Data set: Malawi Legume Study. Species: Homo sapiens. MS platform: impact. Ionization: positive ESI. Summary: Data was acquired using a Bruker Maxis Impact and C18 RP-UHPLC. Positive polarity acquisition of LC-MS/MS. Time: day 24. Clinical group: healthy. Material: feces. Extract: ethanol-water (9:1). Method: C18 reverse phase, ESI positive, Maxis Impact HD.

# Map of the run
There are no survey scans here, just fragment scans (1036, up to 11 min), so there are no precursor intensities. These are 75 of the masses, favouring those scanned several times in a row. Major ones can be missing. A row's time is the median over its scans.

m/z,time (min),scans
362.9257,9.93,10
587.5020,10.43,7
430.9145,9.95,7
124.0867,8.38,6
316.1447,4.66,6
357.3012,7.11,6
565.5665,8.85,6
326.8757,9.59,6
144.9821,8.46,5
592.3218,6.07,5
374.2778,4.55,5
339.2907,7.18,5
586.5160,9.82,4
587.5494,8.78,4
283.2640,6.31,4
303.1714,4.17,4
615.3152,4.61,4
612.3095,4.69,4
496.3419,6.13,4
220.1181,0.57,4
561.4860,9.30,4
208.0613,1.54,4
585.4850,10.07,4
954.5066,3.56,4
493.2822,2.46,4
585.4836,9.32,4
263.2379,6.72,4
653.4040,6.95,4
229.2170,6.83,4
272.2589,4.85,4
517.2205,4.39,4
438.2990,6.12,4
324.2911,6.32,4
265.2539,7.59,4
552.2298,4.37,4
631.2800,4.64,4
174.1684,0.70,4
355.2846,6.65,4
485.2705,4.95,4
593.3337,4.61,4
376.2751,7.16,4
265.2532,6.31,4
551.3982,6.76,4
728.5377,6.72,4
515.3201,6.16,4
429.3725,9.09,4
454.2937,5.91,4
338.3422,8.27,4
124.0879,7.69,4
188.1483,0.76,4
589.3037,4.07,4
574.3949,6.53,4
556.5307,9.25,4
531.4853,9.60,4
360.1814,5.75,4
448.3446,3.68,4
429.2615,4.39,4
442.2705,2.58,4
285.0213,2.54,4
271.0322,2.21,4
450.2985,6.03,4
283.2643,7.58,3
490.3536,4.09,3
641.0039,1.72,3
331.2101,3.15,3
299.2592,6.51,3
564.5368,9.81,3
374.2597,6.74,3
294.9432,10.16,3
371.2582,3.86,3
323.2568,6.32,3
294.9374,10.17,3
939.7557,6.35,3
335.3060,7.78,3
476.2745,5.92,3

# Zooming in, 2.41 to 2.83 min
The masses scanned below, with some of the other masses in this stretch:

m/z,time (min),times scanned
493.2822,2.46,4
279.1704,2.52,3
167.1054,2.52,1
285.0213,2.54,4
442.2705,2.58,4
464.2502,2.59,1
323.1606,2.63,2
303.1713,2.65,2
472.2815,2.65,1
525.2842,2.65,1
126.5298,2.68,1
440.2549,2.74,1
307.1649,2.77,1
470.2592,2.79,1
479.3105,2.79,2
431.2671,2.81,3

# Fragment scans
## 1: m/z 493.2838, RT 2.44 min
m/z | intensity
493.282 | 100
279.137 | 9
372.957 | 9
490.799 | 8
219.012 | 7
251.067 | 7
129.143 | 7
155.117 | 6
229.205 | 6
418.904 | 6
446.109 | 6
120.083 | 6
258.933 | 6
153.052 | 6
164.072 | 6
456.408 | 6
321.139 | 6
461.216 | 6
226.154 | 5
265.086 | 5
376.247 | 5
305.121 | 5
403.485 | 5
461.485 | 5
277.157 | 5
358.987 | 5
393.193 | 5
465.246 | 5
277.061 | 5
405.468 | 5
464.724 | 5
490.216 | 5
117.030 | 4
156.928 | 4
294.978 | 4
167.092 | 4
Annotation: The ion is C28H37N4O4+. A better scan would help confirm this.

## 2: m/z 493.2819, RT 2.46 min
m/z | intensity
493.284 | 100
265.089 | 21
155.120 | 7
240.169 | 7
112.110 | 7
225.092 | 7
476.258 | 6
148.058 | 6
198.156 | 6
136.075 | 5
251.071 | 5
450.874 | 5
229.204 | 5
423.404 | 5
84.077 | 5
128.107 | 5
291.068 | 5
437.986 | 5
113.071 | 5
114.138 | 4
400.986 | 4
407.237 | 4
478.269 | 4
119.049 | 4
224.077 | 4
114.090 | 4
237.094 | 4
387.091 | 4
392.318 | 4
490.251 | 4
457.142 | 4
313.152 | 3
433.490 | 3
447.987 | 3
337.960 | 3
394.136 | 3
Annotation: Losses from the precursor: NH3 to 476.258. The ion is C28H37N4O4+. A better scan would help confirm this.

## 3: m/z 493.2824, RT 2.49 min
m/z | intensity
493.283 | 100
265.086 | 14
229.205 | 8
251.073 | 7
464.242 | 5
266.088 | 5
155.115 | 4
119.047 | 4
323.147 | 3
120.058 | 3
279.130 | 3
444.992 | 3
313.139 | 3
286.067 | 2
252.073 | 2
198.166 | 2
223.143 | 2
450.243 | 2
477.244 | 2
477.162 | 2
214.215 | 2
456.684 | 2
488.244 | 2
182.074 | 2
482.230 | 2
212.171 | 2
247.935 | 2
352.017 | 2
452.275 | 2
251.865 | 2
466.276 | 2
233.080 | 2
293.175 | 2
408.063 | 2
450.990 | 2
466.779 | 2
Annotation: Tentatively O=C1C2c3cc(ccc3OC2c2ccc(O)cc2)C2CC(O)=NCCCN1CCCCNCCCN2 or a related isomer (C28H36N4O4, [M+H]+). A better scan would help confirm this.
Candidates for C28H36N4O4 [M+H]+, with the chance of each:
  O=C1C2c3cc(ccc3OC2c2ccc(O)cc2)C2CC(O)=NCCCN1CCCCNCCCN2, p=0.38
  O=C1CC2NCCCNCCCCN(CCCN1)C(=O)C1c3c(cccc32)OC1c1ccc(O)cc1, p=0.11
  O=C1CC2NCCCNCCCCN(CCCN1)C(=O)C=Cc1ccc(O)c(c1)Oc1ccc2cc1, p=0.05
  other, p=0.46

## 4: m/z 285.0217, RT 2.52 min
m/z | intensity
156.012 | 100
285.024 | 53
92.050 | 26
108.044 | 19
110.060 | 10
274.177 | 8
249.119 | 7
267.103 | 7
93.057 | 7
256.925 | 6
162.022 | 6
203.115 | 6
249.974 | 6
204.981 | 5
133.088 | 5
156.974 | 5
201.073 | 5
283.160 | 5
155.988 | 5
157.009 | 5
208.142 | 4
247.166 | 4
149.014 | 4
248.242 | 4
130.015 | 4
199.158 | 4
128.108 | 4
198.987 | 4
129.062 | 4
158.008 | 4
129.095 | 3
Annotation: Candidate ion formulas, none certain: C10H10ClN4O2S+ 0.21. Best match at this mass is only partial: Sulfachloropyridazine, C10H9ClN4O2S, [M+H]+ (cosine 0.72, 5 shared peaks).

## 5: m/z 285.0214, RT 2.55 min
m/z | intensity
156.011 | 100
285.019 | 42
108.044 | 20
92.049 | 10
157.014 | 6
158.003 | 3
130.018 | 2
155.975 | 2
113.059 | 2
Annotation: Assigned product ions: 156.011 C6H6NO2S+, 108.044 C6H6NO+, 92.049 C6H6N+. Likely Sulfachloropyridazine, Nc1ccc(S(=O)(=O)Nc2ccc(Cl)nn2)cc1 (C10H9ClN4O2S, [M+H]+). Class: Benzene and substituted derivatives.
Candidates for C10H9ClN4O2S [M+H]+, with the chance of each:
  Sulfachloropyridazine, Nc1ccc(S(=O)(=O)Nc2ccc(Cl)nn2)cc1, p=0.88
  Sulfaclozine, Nc1ccc(S(=O)(=O)Nc2cncc(Cl)n2)cc1, p=0.04
  other, p=0.08

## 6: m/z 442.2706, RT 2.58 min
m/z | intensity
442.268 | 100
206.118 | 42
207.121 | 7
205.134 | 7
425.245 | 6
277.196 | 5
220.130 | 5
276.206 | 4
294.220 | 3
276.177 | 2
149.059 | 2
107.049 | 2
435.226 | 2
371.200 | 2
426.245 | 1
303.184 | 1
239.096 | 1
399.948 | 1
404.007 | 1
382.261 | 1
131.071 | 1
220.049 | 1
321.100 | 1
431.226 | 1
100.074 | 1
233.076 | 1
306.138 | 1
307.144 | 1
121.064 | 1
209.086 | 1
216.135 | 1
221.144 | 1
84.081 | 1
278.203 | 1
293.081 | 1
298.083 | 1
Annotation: Losses from the precursor: NH3 to 425.245. Assigned ions: 425.245 C25H33N2O4+, 277.196 C21H25+, 206.118 C12H16NO2+, 205.134 C12H17N2O+. Ion C25H36N3O4+, likely [M+H]+ of C25H35N3O4; structure open. Class: Phenols.
Candidates for C25H35N3O4 [M+H]+, with the chance of each:
  NCCCCN(CCCNC(=O)CCc1ccc(O)cc1)C(=O)CCc1ccc(O)cc1 (in silico), p=0.11
  O=C(CCc1ccc(O)cc1)NCCCCNCCCNC(=O)CCc1ccc(O)cc1 (in silico), p=0.05
  other, p=0.84

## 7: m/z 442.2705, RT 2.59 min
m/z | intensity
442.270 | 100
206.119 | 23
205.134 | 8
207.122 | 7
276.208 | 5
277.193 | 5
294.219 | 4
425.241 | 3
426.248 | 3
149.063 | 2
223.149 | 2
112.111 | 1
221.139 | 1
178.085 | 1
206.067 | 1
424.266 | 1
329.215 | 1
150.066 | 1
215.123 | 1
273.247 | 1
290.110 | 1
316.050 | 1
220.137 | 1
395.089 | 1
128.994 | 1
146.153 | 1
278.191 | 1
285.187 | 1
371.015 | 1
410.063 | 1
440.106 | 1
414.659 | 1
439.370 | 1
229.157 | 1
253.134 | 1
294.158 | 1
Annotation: Peaks explained: 206.119 C12H16NO2+, 205.134 C12H17N2O+. Ion C25H36N3O4+, likely [M+H]+ of C25H35N3O4; structure open. Class: Phenols.
Candidates for C25H35N3O4 [M+H]+, with the chance of each:
  NCCCCN(CCCNC(=O)CCc1ccc(O)cc1)C(=O)CCc1ccc(O)cc1 (in silico), p=0.11
  O=C(CCc1ccc(O)cc1)NCCCCNCCCNC(=O)CCc1ccc(O)cc1 (in silico), p=0.05
  other, p=0.84

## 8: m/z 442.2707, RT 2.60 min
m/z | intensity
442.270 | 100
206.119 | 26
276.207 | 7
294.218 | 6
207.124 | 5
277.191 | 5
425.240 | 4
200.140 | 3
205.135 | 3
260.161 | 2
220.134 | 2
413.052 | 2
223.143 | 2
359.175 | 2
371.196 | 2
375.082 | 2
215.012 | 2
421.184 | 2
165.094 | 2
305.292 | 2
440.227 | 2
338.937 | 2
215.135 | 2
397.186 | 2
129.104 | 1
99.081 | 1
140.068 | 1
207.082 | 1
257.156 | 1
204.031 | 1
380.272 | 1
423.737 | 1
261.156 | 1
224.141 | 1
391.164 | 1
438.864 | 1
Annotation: Ion formula probably C25H36N3O4+. A better scan would help confirm this.

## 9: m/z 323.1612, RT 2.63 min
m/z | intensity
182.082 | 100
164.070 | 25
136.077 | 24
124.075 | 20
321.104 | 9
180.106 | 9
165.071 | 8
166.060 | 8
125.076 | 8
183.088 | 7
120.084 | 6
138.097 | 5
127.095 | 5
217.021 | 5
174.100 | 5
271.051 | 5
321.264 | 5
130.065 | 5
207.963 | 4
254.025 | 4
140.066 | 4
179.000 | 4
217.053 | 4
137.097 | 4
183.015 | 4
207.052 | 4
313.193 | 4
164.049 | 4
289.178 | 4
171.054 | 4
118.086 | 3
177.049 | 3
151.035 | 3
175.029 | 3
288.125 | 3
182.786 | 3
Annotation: Assigned product ions: 182.082 C9H12NO3+, 164.070 C9H10NO2+. Ion formula probably C16H23N2O5+.

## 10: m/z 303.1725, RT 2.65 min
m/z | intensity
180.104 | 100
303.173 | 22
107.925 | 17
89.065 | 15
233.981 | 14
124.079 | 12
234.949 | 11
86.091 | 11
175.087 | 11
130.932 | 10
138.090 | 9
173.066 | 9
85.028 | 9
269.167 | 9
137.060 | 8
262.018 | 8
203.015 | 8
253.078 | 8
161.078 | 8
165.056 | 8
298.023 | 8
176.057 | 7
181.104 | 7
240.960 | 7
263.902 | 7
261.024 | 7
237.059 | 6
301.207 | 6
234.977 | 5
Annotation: Ion formula probably C17H23N2O3+. A better scan would help confirm this. Much of the strong signal is not assigned to this ion.

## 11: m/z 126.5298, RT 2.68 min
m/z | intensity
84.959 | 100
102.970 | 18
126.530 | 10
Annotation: Reads as inorganic or metal-containing ion. A better scan would help confirm this.

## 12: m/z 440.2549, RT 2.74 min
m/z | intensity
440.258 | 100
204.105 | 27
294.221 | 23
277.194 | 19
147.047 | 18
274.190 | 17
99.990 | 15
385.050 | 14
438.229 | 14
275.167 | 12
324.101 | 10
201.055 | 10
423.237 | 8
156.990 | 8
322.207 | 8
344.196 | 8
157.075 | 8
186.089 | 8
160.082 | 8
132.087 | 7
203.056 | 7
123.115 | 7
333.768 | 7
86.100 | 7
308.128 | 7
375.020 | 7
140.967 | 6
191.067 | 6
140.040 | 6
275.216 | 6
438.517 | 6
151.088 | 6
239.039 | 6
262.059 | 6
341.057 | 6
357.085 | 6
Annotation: The ion is C25H34N3O4+. A better scan would help confirm this.

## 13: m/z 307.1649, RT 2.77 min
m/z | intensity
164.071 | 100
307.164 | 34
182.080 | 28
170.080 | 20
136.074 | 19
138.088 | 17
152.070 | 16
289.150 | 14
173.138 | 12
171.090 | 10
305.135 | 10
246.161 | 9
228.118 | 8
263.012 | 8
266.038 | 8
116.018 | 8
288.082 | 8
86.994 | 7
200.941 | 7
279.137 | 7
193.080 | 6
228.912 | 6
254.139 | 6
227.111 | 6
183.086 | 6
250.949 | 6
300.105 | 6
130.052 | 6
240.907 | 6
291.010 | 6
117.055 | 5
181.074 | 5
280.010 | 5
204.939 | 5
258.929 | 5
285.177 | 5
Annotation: Ion C16H23N2O4+, likely [M+H]+ of C16H22N2O4; structure open. A better scan would help confirm this.

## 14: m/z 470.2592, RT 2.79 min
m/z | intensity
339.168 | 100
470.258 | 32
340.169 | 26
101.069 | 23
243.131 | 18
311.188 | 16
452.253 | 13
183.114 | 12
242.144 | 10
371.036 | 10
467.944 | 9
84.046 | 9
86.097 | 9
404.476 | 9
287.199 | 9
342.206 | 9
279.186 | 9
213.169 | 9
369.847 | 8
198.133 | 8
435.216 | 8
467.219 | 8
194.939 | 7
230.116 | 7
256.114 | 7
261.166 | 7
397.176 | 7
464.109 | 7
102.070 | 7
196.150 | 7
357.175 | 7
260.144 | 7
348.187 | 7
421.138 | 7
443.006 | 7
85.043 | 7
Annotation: Ion formula probably C21H36N5O7+. A better scan would help confirm this.

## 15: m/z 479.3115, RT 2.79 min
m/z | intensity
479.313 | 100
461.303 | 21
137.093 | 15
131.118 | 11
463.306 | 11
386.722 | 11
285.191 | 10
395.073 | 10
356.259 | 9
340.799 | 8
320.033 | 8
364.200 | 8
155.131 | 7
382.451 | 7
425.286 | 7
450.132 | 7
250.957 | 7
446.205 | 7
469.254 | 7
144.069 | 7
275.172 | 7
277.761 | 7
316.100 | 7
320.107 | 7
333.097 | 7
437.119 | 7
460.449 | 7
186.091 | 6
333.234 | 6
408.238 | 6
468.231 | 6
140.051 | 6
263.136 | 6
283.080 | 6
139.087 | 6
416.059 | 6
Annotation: Losses from the precursor: H2O to 461.303. Candidate ion formulas, none certain: C24H44N2NaO6+ 0.10. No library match.

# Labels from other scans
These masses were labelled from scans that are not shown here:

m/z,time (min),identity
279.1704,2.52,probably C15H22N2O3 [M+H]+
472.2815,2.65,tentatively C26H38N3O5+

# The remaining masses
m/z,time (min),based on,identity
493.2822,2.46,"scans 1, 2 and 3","tentatively O=C1C2c3cc(ccc3OC2c2ccc(O)cc2)C2CC(O)=NCCCN1CCCCNCCCN2 or an isomer, C28H36N4O4 [M+H]+"
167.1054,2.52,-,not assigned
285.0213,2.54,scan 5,"likely Sulfachloropyridazine, C10H9ClN4O2S [M+H]+, often an added standard"
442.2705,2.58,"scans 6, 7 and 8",probably C25H35N3O4 [M+H]+
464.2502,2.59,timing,probably [M+Na]+ of the molecule that gives 442.2705 (C25H35N3O4)
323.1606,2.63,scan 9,tentatively C16H23N2O5+
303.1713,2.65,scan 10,tentatively C17H23N2O3+ (the spectrum may be mixed)
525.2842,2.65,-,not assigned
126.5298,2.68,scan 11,probably an inorganic or metal-containing ion
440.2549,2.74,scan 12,probably C25H34N3O4+
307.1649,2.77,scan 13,probably C16H22N2O4 [M+H]+
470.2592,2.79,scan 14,tentatively C21H36N5O7+
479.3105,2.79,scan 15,not assigned
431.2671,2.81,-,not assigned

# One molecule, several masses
- At 2.58 min, 2 masses probably come from one molecule, C25H35N3O4: 442.2705 [M+H]+ and 464.2502 [M+Na]+.